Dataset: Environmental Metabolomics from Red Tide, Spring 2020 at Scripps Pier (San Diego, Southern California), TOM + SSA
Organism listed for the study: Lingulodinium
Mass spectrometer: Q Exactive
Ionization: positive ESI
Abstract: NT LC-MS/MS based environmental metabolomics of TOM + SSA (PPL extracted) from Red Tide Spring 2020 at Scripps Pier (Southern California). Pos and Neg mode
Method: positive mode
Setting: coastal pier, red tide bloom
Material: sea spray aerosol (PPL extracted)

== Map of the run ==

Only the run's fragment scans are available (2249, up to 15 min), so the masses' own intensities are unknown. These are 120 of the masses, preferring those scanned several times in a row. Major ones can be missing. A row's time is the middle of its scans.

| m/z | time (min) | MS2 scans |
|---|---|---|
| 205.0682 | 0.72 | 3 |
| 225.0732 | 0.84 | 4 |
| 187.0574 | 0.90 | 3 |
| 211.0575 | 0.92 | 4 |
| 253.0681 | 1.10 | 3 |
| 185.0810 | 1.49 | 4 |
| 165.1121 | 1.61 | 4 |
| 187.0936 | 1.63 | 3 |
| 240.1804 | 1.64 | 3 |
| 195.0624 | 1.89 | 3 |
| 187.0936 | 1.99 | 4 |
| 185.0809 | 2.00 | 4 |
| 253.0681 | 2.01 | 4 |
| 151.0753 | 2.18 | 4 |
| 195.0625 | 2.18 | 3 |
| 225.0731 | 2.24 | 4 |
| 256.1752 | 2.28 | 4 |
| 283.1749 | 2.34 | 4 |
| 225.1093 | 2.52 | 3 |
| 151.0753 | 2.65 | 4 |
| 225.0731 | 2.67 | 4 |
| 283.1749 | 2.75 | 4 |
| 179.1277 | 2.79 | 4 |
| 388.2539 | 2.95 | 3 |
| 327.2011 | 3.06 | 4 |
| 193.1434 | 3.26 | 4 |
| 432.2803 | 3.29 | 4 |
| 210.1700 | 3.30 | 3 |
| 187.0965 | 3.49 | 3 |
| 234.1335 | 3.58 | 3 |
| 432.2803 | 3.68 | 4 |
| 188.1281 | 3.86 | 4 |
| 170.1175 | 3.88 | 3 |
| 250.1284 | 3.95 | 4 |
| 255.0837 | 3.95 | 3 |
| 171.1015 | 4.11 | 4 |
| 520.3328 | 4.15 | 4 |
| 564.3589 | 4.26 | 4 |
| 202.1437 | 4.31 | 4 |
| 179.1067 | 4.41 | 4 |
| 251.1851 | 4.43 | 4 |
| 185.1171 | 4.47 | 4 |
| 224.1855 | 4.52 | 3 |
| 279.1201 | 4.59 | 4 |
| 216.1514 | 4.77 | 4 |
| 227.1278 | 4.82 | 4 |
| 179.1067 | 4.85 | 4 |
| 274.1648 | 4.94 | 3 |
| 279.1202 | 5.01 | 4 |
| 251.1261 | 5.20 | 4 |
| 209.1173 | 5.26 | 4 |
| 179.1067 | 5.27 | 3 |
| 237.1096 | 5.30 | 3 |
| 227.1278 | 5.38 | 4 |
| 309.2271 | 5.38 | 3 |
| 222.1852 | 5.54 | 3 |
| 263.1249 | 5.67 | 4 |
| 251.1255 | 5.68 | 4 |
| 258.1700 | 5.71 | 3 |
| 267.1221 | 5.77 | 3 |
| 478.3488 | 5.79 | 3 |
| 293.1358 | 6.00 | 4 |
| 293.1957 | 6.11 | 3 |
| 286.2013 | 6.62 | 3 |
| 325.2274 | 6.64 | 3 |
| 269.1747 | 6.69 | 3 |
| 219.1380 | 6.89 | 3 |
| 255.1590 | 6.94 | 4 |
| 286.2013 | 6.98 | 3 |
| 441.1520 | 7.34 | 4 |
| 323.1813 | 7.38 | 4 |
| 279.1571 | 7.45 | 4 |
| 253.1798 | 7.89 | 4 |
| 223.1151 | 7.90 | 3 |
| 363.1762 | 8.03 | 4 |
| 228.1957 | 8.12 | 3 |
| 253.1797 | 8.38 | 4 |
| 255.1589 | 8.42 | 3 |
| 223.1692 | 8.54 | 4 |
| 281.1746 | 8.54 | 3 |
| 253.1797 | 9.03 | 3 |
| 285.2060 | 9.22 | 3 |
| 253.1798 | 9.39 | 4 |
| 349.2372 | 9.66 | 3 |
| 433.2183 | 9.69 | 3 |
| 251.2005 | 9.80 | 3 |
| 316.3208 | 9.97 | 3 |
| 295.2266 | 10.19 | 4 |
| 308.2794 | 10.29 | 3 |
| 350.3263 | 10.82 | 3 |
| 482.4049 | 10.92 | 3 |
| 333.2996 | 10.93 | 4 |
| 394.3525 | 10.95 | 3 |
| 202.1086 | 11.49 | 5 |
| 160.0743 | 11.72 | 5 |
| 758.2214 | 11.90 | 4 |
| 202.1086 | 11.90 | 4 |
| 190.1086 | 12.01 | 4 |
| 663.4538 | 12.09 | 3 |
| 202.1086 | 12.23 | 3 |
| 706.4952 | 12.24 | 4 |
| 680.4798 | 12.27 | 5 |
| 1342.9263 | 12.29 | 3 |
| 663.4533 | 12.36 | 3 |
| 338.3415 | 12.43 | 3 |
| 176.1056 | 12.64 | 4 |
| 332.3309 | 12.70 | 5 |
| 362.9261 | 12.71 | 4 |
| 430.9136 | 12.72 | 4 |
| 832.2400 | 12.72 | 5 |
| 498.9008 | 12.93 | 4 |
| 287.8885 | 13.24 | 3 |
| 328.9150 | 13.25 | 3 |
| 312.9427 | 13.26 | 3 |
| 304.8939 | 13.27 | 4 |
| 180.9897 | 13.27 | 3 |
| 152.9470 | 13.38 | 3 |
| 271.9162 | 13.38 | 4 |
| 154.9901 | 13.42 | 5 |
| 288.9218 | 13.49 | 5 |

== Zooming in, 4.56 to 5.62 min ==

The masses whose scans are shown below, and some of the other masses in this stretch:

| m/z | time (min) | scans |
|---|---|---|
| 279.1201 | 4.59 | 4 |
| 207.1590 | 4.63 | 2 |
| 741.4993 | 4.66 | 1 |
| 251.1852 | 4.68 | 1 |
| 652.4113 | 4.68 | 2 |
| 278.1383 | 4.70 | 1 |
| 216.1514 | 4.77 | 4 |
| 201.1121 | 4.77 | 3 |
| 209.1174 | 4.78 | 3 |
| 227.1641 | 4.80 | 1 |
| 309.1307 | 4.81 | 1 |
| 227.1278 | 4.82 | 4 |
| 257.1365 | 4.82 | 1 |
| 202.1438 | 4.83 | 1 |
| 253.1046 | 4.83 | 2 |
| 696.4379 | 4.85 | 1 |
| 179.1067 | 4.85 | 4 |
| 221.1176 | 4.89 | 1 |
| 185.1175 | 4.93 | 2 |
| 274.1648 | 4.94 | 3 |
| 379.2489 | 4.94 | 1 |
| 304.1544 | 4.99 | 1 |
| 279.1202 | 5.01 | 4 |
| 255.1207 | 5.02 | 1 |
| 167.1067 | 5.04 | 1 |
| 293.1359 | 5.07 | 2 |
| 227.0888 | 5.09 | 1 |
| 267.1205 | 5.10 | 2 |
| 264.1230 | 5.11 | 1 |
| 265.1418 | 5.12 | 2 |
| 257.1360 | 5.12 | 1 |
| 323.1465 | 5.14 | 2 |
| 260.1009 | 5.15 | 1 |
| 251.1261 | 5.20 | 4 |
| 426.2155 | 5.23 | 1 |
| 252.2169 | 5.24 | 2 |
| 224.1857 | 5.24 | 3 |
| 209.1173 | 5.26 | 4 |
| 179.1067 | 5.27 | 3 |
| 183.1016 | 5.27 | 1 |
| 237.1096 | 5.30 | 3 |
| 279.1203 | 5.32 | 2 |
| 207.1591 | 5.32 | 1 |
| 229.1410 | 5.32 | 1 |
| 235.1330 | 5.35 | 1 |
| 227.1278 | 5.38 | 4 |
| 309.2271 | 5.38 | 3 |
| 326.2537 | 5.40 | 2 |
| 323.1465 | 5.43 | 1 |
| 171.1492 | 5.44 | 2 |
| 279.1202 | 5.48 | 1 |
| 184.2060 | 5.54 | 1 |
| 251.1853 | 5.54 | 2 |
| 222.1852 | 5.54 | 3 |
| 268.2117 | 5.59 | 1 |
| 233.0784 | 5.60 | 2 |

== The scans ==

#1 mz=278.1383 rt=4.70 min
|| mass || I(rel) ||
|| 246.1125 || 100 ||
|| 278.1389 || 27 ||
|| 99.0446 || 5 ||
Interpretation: Ion C15H20NO4+, likely [M+H]+ of C15H19NO4; structure open. (p = 0.84).
Peaks: 278.1389 C15H20NO4+ precursor; 246.1125 C14H16NO3+ (loss of CH4O); 99.0446 C5H7O2+

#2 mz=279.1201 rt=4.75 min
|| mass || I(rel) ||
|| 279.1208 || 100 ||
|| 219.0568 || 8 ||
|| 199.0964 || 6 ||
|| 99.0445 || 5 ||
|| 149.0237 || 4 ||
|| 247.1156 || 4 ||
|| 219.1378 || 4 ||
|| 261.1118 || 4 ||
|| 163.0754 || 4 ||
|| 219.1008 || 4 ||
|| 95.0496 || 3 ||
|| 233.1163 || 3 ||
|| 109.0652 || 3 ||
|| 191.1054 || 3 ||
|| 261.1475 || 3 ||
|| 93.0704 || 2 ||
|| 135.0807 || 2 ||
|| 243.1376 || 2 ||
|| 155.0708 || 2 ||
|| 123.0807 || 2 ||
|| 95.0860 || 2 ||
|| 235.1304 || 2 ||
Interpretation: Ion C13H20NaO5+, likely [M+Na]+ of C13H20O5; structure open. (p = 0.94).
Peaks: 279.1208 C13H20NaO5+ precursor; 235.1304 C12H20NaO3+ (loss of CO2); 233.1163 C12H18NaO3+ (loss of CH2O2); 199.0964 C10H15O4+ (loss of C3H5NaO); 191.1054 C10H16NaO2+ (loss of C3H4O3); 163.0754 C10H11O2+; 155.0708 C8H11O3+; 149.0237 C8H5O3+; 109.0652 C7H9O+; 99.0445 C5H7O2+; 95.0860 C7H11+; 95.0496 C6H7O+; 93.0704 C7H9+

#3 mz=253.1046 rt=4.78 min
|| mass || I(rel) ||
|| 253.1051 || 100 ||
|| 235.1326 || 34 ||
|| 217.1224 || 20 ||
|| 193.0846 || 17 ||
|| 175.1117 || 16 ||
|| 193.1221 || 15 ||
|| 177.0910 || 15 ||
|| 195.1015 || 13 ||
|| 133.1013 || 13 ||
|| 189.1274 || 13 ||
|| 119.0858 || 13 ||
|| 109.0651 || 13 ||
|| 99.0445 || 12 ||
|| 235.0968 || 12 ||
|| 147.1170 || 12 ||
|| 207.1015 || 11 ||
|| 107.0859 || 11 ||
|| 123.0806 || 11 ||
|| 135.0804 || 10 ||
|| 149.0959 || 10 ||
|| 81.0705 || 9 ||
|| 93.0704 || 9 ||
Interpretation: Ion C11H18NaO5+, likely [M+Na]+ of C11H18O5; structure open. This scan alone may not settle the call. (p = 0.77).
Peaks: 253.1051 C11H18NaO5+ precursor; 195.1015 C11H15O3+; 193.0846 C9H14NaO3+ (loss of C2H4O2); 177.0910 C11H13O2+; 149.0959 C10H13O+; 119.0858 C9H11+; 109.0651 C7H9O+; 107.0859 C8H11+; 99.0445 C5H7O2+; 93.0704 C7H9+; 81.0705 C6H9+

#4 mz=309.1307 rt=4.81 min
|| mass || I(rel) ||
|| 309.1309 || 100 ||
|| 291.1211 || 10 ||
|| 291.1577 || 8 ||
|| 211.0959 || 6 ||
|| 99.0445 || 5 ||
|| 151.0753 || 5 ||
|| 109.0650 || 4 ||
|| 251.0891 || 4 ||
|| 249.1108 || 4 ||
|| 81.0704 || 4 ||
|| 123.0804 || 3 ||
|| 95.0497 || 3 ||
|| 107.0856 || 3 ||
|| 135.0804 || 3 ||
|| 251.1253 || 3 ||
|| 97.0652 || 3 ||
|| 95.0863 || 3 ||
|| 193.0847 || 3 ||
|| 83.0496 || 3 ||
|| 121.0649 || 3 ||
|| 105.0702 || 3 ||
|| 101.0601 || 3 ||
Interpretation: Ion C14H22NaO6+, likely [M+Na]+ of C14H22O6; structure open. (p = 0.75).
Peaks: 309.1309 C14H22NaO6+ precursor; 291.1211 C14H20NaO5+ (loss of H2O); 251.1253 C12H20NaO4+ (loss of C2H2O2); 251.0891 C11H16NaO5+ (loss of C3H6O); 249.1108 C12H18NaO4+ (loss of C2H4O2); 211.0959 C11H15O4+ (loss of C3H7NaO2); 193.0847 C9H14NaO3+; 151.0753 C9H11O2+; 121.0649 C8H9O+; 109.0650 C7H9O+; 107.0856 C8H11+; 105.0702 C8H9+; 101.0601 C5H9O2+; 99.0445 C5H7O2+; 97.0652 C6H9O+; 95.0863 C7H11+; 95.0497 C6H7O+; 83.0496 C5H7O+; 81.0704 C6H9+

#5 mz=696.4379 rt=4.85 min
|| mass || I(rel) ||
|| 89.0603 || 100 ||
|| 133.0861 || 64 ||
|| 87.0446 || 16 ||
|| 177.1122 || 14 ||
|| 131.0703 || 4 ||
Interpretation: Likely HO-PEG15-OH, OCCOCCOCCOCCOCCOCCOCCOCCOCCOCCOCCOCCOCCOCCOCCO (C30H62O16, [M+NH4]+). (p = 0.89). Class: Organooxygen compounds.
Peaks: 177.1122 C8H17O4+ (piece *CCOCCOCCOCCO); 131.0703 C6H11O3+; 89.0603 C4H9O2+ (piece *CCOCCO); 87.0446 C4H7O2+
Ranked candidates for C30H62O16 [M+NH4]+: HO-PEG15-OH, OCCOCCOCCOCCOCCOCCOCCOCCOCCOCCOCCOCCOCCOCCOCCO: 89%; not listed: 11%

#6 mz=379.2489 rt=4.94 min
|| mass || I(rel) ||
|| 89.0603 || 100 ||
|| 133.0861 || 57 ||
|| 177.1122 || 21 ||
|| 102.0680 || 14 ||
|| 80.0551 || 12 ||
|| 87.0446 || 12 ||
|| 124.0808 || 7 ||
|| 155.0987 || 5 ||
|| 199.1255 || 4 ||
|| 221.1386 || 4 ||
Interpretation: Tentative composition C22H35O5+. (p = 0.74).
Peaks: 87.0446 C4H7O2+

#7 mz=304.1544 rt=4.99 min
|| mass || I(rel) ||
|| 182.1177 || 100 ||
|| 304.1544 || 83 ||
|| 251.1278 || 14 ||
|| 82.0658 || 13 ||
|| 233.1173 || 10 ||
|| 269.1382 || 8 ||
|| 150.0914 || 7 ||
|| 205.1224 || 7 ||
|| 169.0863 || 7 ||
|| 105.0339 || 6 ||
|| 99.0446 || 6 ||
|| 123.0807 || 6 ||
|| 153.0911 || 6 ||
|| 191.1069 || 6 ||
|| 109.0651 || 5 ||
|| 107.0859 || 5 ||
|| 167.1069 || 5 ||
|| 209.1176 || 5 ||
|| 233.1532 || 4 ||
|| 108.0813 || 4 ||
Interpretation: [M+H]+ of C17H21NO4; probably Cocaine, COC(=O)C1C(OC(=O)c2ccccc2)CC2CCC1N2C or a near isomer. (p = 0.74).
Peaks: 304.1544 C17H22NO4+ precursor; 251.1278 C14H19O4+ (loss of C3H3N); 233.1532 C15H21O2+ (loss of C2HNO2); 233.1173 C14H17O3+ (loss of C3H5NO); 209.1176 C12H17O3+ (loss of C5H5NO); 205.1224 C13H17O2+ (loss of C4H5NO2); 191.1069 C12H15O2+; 182.1177 C10H16NO2+; 169.0863 C9H13O3+; 167.1069 C10H15O2+; 153.0911 C9H13O2+; 150.0914 C9H12NO+; 109.0651 C7H9O+; 108.0813 C7H10N+; 107.0859 C8H11+; 105.0339 C7H5O+; 99.0446 C5H7O2+; 82.0658 C5H8N+
Ranked candidates for C17H21NO4 [M+H]+: Cocaine, COC(=O)C1C(OC(=O)c2ccccc2)CC2CCC1N2C: 36%; COC(=O)C1(OC(=O)c2ccccc2)CC2CCC(C1)N2C: 5%; not listed: 59%

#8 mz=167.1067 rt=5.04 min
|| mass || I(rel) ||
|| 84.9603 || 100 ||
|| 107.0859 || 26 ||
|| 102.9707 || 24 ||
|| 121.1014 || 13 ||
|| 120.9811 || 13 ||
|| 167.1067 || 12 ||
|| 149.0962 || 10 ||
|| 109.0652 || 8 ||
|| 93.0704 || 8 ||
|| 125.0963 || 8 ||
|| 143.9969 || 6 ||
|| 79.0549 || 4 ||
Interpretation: Ion C10H15O2+, likely [M+H]+ of C10H14O2; structure open. Much of the strong signal is not assigned to this ion.

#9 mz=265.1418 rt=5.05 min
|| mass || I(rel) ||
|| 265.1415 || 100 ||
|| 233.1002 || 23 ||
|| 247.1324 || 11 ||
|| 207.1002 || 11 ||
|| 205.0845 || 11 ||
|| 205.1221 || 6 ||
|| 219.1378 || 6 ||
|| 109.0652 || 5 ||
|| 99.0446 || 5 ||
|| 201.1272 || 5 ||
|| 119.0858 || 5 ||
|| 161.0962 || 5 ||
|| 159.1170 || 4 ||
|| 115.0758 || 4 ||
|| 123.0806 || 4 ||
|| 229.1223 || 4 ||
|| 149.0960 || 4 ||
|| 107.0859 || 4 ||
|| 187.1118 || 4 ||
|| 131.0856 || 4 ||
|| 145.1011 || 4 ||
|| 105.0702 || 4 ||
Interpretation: Mass differences fit H2O to 247.1324, CH2O2 to 219.1378, C2H4O2 to 205.1221, CH2O2 + H2O to 201.1272. Fragments with one fitting formula: 161.0962 C11H13O+, 159.1170 C12H15+, 149.0960 C10H13O+, 145.1011 C11H13+, 131.0856 C10H11+, 119.0858 C9H11+, 115.0758 C6H11O2+, 109.0652 C7H9O+, 107.0859 C8H11+, 105.0702 C8H9+, 99.0446 C5H7O2+.

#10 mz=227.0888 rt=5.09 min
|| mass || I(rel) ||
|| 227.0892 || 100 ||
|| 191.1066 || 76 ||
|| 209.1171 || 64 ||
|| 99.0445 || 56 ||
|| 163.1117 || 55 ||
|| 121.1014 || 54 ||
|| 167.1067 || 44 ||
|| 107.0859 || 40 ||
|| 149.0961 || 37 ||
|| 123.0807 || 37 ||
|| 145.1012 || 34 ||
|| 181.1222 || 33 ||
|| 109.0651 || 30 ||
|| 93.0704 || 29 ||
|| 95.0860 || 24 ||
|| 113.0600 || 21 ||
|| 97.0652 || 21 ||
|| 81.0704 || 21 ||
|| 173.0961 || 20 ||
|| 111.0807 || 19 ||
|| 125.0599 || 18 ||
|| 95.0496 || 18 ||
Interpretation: Ion C9H16NaO5+, likely [M+Na]+ of C9H16O5; structure open. This ion alone may not settle the call. (p = 0.83).
Peaks: 227.0892 C9H16NaO5+ precursor; 125.0599 C7H9O2+; 113.0600 C6H9O2+; 111.0807 C7H11O+; 109.0651 C7H9O+; 107.0859 C8H11+; 99.0445 C5H7O2+; 97.0652 C6H9O+; 95.0860 C7H11+; 95.0496 C6H7O+; 93.0704 C7H9+; 81.0704 C6H9+

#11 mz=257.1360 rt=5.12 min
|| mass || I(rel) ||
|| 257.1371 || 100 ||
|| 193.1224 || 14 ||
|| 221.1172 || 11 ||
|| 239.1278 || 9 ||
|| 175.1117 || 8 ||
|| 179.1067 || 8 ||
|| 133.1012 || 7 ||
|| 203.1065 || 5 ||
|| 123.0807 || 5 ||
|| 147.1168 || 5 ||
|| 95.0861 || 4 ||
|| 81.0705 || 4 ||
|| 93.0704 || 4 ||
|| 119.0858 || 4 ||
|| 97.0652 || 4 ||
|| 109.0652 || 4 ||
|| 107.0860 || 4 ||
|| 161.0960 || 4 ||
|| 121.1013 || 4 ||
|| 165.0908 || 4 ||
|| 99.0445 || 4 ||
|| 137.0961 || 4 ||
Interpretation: Fragments with one fitting formula: 147.1168 C11H15+, 119.0858 C9H11+, 107.0860 C8H11+, 95.0861 C7H11+, 93.0704 C7H9+.

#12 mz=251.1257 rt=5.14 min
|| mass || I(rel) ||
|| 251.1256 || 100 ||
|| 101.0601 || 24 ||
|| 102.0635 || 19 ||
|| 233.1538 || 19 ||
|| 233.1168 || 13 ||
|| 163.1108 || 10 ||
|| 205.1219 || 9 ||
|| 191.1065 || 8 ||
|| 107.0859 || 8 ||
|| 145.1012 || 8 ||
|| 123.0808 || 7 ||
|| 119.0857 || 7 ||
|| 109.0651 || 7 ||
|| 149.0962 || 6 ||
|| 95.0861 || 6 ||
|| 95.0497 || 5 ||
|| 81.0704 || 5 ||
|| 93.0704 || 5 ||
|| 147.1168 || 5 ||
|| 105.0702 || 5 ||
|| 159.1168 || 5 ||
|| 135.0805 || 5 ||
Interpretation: Ion C12H20NaO4+, likely [M+Na]+ of C12H20O4; structure open. This scan alone may not settle the call. (p = 0.72).
Peaks: 251.1256 C12H20NaO4+ precursor; 191.1065 C12H15O2+; 159.1168 C12H15+; 149.0962 C10H13O+; 147.1168 C11H15+; 145.1012 C11H13+; 119.0857 C9H11+; 109.0651 C7H9O+; 107.0859 C8H11+; 105.0702 C8H9+; 101.0601 C5H9O2+; 95.0861 C7H11+; 95.0497 C6H7O+; 93.0704 C7H9+; 81.0704 C6H9+

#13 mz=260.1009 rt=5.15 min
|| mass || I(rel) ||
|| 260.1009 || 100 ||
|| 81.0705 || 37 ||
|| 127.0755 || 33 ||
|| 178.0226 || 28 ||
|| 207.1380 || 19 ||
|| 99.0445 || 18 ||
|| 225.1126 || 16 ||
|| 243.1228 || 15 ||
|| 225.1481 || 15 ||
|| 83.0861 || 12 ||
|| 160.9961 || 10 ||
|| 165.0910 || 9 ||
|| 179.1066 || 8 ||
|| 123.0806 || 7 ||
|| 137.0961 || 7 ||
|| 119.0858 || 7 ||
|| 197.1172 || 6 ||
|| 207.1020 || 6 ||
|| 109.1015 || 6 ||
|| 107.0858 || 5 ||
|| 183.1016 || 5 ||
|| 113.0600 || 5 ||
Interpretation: Fragments with one fitting formula: 137.0961 C9H13O+, 127.0755 C7H11O2+, 113.0600 C6H9O2+, 109.1015 C8H13+, 107.0858 C8H11+, 99.0445 C5H7O2+, 83.0861 C6H11+, 81.0705 C6H9+.

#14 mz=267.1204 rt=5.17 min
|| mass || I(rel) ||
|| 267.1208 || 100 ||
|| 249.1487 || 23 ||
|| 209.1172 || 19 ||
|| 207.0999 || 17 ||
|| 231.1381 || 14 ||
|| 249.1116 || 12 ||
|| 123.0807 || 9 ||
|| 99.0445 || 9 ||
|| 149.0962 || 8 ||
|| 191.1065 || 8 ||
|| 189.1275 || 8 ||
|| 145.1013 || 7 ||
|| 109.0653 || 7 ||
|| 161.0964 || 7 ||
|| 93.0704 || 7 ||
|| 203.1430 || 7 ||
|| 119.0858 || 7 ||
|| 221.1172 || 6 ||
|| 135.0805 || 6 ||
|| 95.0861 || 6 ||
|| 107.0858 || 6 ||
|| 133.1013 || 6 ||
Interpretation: Ion C12H20NaO5+, likely [M+Na]+ of C12H20O5; structure open. This scan alone may not settle the call. (p = 0.70).
Peaks: 267.1208 C12H20NaO5+ precursor; 209.1172 C12H17O3+; 207.0999 C10H16NaO3+ (loss of C2H4O2); 191.1065 C12H15O2+; 161.0964 C11H13O+; 149.0962 C10H13O+; 145.1013 C11H13+; 119.0858 C9H11+; 109.0653 C7H9O+; 107.0858 C8H11+; 99.0445 C5H7O2+; 95.0861 C7H11+; 93.0704 C7H9+

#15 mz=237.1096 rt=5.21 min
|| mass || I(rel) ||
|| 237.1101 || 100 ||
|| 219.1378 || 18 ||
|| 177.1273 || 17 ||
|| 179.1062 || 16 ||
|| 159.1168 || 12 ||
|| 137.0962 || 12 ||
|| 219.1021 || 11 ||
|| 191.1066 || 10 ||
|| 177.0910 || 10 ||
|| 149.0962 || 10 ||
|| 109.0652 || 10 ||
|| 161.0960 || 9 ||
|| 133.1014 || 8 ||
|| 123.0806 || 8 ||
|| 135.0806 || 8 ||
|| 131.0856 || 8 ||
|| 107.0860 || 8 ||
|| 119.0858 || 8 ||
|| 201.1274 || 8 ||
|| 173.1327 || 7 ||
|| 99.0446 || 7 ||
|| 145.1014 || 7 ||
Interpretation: Tentative composition C11H18NaO4+. (p = 0.59).
Peaks: 237.1101 C11H18NaO4+ precursor; 179.1062 C11H15O2+; 177.0910 C11H13O2+; 161.0960 C11H13O+; 149.0962 C10H13O+; 145.1014 C11H13+; 137.0962 C9H13O+; 131.0856 C10H11+; 119.0858 C9H11+; 109.0652 C7H9O+; 107.0860 C8H11+; 99.0446 C5H7O2+

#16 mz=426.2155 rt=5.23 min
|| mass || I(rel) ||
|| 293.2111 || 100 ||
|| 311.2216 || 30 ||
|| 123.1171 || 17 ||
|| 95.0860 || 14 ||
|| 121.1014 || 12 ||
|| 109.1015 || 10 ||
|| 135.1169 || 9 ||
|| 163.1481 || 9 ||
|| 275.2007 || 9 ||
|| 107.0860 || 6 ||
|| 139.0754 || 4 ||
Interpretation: Tentative formulas, best first: C21H33ClN3O4+ 0.15. Fragments with one fitting formula: 163.1481 C12H19+, 135.1169 C10H15+, 123.1171 C9H15+, 109.1015 C8H13+, 107.0860 C8H11+, 95.0860 C7H11+.

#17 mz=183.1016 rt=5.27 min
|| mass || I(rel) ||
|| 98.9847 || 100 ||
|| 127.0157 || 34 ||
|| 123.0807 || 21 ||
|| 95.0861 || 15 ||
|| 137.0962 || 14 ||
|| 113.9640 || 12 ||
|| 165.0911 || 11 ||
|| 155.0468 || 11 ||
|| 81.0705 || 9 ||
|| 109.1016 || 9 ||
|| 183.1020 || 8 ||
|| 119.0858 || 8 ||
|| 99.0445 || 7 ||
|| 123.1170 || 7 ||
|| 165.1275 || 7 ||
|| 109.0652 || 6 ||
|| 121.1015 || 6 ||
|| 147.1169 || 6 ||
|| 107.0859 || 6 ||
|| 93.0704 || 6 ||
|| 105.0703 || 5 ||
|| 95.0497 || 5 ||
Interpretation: Ion C10H15O3+, likely [M+H]+ of C10H14O3; structure open. Much of the strong signal is not assigned to this ion.

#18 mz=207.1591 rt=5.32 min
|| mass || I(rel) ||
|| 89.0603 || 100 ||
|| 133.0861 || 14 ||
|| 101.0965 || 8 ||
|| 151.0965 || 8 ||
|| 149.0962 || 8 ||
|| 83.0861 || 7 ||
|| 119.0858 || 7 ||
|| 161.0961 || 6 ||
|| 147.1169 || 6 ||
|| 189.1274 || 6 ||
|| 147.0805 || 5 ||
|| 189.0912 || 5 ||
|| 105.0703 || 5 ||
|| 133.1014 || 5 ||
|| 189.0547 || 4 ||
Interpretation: [M+H]+ of C10H22O4; probably Triethylene glycol monobutyl ether, CCCCOCCOCCOCCO or a near isomer. (p = 0.73). Class: Organooxygen compounds.
Peaks: 151.0965 C6H15O4+ (loss of C4H8); 119.0858 C9H11+; 105.0703 C8H9+; 101.0965 C6H13O+; 89.0603 C4H9O2+; 83.0861 C6H11+
Ranked candidates for C10H22O4 [M+H]+: Triethylene glycol monobutyl ether, CCCCOCCOCCOCCO: 27%; not listed: 73%

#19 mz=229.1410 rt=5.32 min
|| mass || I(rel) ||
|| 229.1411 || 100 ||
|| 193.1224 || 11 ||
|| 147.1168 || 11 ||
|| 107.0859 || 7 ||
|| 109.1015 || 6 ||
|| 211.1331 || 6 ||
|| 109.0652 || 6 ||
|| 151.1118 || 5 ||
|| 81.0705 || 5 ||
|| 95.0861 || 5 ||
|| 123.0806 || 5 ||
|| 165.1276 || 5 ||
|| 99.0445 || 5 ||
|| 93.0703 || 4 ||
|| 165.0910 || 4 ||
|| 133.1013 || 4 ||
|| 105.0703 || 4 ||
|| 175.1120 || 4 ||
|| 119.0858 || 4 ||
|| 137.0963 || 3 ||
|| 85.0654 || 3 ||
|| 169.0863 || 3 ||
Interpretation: Comes out with scan 18, and the two masses fit one molecule, C10H22O4, as [M+H]+ there and [M+Na]+ here. So this ion is probably C10H22NaO4+.
Peaks: 229.1411 C10H22NaO4+ precursor; 151.1118 C10H15O+; 137.0963 C9H13O+; 119.0858 C9H11+; 109.1015 C8H13+; 109.0652 C7H9O+; 107.0859 C8H11+; 105.0703 C8H9+; 99.0445 C5H7O2+; 95.0861 C7H11+; 93.0703 C7H9+; 85.0654 C5H9O+; 81.0705 C6H9+

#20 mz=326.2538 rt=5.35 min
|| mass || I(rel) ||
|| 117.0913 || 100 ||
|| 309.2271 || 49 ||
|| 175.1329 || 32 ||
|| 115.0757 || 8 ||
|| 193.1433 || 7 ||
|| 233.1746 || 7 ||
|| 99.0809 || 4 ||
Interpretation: [M+NH4]+ of C15H32O6; a weak lead is PPG (5), CC(O)COC(C)COC(C)COC(C)COC(C)CO or something close to it. (p = 0.57). Class: Organooxygen compounds.
Peaks: 309.2271 C15H33O6+ (loss of NH3); 233.1746 C12H25O4+; 193.1433 C9H21O4+; 175.1329 C9H19O3+; 117.0913 C6H13O2+; 115.0757 C6H11O2+; 99.0809 C6H11O+
Ranked candidates for C15H32O6 [M+NH4]+: PPG (5), CC(O)COC(C)COC(C)COC(C)COC(C)CO: 33%; OCCCOCCCOCCCOCCCOCCCO: 22%; CC(O)COCC(C)OCC(C)OCC(C)OCC(C)O (in silico): 6%; CC(O)COC(C)COCC(C)OCC(C)OCC(C)O: 4%; CC(O)COCC(C)OC(C)COCC(C)OC(C)CO: 3%; not listed: 32%

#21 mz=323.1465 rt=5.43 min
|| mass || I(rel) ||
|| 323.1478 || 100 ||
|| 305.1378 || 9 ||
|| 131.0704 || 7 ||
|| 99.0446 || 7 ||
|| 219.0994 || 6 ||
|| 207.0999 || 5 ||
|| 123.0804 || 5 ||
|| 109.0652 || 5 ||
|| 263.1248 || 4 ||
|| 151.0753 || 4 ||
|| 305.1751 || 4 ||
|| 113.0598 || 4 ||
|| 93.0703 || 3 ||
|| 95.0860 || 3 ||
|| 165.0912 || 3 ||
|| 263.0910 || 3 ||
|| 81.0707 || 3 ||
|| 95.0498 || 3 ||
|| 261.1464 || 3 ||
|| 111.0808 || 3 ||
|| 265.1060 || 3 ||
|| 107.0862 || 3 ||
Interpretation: Tentative composition C15H24NaO6+. (p = 0.82).
Peaks: 323.1478 C15H24NaO6+ precursor; 265.1060 C12H18NaO5+ (loss of C3H6O); 261.1464 C14H22NaO3+ (loss of CH2O3); 219.0994 C11H16NaO3+; 207.0999 C10H16NaO3+; 165.0912 C10H13O2+; 151.0753 C9H11O2+; 131.0704 C6H11O3+; 113.0598 C6H9O2+; 111.0808 C7H11O+; 109.0652 C7H9O+; 107.0862 C8H11+; 99.0446 C5H7O2+; 95.0860 C7H11+; 95.0498 C6H7O+; 93.0703 C7H9+; 81.0707 C6H9+

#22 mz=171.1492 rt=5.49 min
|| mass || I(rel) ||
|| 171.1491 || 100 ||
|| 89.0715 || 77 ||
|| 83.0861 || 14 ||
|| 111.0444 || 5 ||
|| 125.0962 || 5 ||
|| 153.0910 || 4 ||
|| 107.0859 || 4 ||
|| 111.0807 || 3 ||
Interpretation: Ion C9H19N2O+, likely [M+H]+ of C9H18N2O; structure open. (p = 0.90).
Peaks: 171.1491 C9H19N2O+ precursor; 125.0962 C8H13O+ (loss of CH6N2); 111.0807 C7H11O+ (loss of C2H8N2); 107.0859 C8H11+; 89.0715 C3H9N2O+ (loss of C6H10); 83.0861 C6H11+ (loss of C3H8N2O)
Ranked candidates for C9H18N2O [M+H]+: 3-Cyclohexyl-1,1-dimethylurea, CN(C)C(=O)NC1CCCCC1: 25%; 1-Cyclohexyl-3-ethylurea, CCNC(=O)NC1CCCCC1: 5%; not listed: 70%

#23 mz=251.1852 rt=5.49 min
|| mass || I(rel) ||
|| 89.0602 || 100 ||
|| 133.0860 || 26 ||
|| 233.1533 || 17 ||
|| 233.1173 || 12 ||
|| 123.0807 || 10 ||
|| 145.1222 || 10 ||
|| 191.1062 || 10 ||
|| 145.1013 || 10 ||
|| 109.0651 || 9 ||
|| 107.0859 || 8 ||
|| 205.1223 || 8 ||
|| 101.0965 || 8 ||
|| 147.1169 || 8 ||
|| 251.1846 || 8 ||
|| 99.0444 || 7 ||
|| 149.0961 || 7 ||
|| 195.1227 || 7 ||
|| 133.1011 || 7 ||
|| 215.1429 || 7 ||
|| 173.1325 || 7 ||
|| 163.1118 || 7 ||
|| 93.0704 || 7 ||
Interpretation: [M+H]+ of C12H26O5; a weak lead is Tetraethyleneglycol monobutyl ether, CCCCOCCOCCOCCOCCO or something close to it. (p = 0.57). Class: Organooxygen compounds.
Peaks: 251.1846 C12H27O5+ precursor; 195.1227 C8H19O5+ (loss of C4H8); 163.1118 C11H15O+; 149.0961 C10H13O+; 147.1169 C11H15+; 145.1222 C8H17O2+; 109.0651 C7H9O+; 107.0859 C8H11+; 101.0965 C6H13O+; 99.0444 C5H7O2+; 93.0704 C7H9+; 89.0602 C4H9O2+
Ranked candidates for C12H26O5 [M+H]+: Tetraethyleneglycol monobutyl ether, CCCCOCCOCCOCCOCCO: 41%; not listed: 59%

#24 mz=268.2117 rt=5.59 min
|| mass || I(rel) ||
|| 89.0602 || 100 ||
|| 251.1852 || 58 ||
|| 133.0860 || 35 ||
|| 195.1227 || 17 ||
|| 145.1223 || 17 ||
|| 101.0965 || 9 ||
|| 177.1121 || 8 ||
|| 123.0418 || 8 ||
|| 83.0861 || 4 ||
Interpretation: Elutes with scan 23, and together they fit one molecule, C12H26O5, as [M+H]+ there and [M+NH4]+ here. Tetraethyleneglycol monobutyl ether, CCCCOCCOCCOCCOCCO; C12H26O5, [M+NH4]+. No standard was run. (p = 0.92). Class: Organooxygen compounds.
Peaks: 251.1852 C12H27O5+ (loss of NH3); 195.1227 C8H19O5+ (piece *OCCOCCOCCOCCO); 145.1223 C8H17O2+ (piece *CCOCCOCCCC); 101.0965 C6H13O+ (piece *CCOCCCC); 89.0602 C4H9O2+ (piece *CCOCCO); 83.0861 C6H11+
Ranked candidates for C12H26O5 [M+NH4]+: Tetraethyleneglycol monobutyl ether, CCCCOCCOCCOCCOCCO: 92%; not listed: 8%

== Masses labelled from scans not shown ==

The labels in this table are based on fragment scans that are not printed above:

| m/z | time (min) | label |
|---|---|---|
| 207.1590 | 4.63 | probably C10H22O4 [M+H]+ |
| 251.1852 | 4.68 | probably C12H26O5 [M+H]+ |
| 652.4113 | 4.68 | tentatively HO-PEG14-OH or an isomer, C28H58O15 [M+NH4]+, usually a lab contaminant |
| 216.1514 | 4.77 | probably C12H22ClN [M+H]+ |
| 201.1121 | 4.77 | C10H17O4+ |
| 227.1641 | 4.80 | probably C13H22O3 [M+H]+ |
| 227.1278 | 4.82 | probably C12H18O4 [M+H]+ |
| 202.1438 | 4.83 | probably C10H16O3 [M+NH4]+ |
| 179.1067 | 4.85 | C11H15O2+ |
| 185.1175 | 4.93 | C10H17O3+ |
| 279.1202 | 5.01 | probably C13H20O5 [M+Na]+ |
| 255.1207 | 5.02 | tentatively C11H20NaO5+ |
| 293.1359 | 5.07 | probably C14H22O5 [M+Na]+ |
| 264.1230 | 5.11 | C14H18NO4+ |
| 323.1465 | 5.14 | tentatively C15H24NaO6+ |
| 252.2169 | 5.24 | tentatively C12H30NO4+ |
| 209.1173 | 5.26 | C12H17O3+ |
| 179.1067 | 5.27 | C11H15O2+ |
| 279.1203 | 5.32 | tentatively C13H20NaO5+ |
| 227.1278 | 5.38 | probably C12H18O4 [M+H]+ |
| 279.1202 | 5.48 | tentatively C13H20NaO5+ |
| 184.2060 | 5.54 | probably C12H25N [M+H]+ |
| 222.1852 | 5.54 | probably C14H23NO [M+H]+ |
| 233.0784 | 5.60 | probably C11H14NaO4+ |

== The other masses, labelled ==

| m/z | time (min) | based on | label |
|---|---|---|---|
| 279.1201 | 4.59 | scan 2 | probably C13H20O5 [M+Na]+ |
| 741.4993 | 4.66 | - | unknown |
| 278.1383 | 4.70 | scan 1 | probably C15H19NO4 [M+H]+ |
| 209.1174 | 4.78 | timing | probably [M+H-H2O]+ of the molecule that gives 227.1278 (C12H18O4) |
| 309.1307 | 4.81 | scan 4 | probably C14H22O6 [M+Na]+ |
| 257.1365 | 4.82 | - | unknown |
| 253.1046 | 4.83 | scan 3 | probably C11H18O5 [M+Na]+ |
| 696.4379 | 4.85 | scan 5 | likely HO-PEG15-OH, C30H62O16 [M+NH4]+, usually a lab contaminant |
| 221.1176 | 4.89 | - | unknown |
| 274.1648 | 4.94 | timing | probably [M+NH4]+ of the molecule that gives 279.1202 (C13H20O5) |
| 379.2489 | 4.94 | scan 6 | tentatively C22H35O5+ |
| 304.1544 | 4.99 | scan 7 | likely Cocaine or an isomer, C17H21NO4 [M+H]+ |
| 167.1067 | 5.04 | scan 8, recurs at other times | probably C10H14O2 [M+H]+ (the spectrum may be mixed) (perhaps background, or a peak's tail) |
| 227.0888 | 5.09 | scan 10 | probably C9H16O5 [M+Na]+ |
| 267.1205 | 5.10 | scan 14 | probably C12H20O5 [M+Na]+ |
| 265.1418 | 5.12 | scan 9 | unknown |
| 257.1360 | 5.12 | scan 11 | unknown |
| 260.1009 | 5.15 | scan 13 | unknown |
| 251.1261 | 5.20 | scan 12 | probably C12H20O4 [M+Na]+ |
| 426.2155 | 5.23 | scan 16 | unknown |
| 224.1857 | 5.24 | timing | probably [M+NH4]+ of the molecule that gives 207.1591 (likely Triethylene glycol monobutyl ether or an isomer), usually a lab contaminant |
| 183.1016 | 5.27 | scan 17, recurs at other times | probably C10H14O3 [M+H]+ (the spectrum may be mixed) (perhaps background, or a peak's tail) |
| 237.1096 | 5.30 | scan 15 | tentatively C11H18NaO4+ |
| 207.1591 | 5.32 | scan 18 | likely Triethylene glycol monobutyl ether or an isomer, C10H22O4 [M+H]+, usually a lab contaminant |
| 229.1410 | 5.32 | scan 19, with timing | probably [M+Na]+ of the molecule that gives 207.1591 (likely Triethylene glycol monobutyl ether or an isomer), usually a lab contaminant |
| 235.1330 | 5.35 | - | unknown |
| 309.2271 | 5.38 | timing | probably [M+H]+ of the molecule that gives 326.2537 (tentatively PPG (5) or an isomer), usually a lab contaminant |
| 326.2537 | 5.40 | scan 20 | tentatively PPG (5) or an isomer, C15H32O6 [M+NH4]+, usually a lab contaminant |
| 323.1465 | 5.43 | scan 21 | tentatively C15H24NaO6+ |
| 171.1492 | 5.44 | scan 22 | probably C9H18N2O [M+H]+ |
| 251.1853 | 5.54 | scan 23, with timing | probably [M+H]+ of the molecule that gives 268.2117 (Tetraethyleneglycol monobutyl ether), usually a lab contaminant |
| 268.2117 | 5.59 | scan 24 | Tetraethyleneglycol monobutyl ether, C12H26O5 [M+NH4]+, usually a lab contaminant |

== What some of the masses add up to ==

- At 4.82 min, 2 masses probably come from one molecule, C12H18O4: 227.1278 [M+H]+ and 209.1174 [M+H-H2O]+.
- At 5.01 min, 2 masses probably come from one molecule, C13H20O5: 279.1202 [M+Na]+ and 274.1648 [M+NH4]+.
- At 5.32 min, 3 masses probably come from one molecule, likely Triethylene glycol monobutyl ether or an isomer (C10H22O4), usually a lab contaminant: 207.1591 [M+H]+, 229.1410 [M+Na]+ and 224.1857 [M+NH4]+.
- At 5.40 min, 2 masses probably come from one molecule, tentatively PPG (5) or an isomer (C15H32O6), usually a lab contaminant: 326.2537 [M+NH4]+ and 309.2271 [M+H]+.
- At 5.59 min, 2 masses probably come from one molecule, Tetraethyleneglycol monobutyl ether (C12H26O5), usually a lab contaminant: 268.2117 [M+NH4]+ and 251.1853 [M+H]+.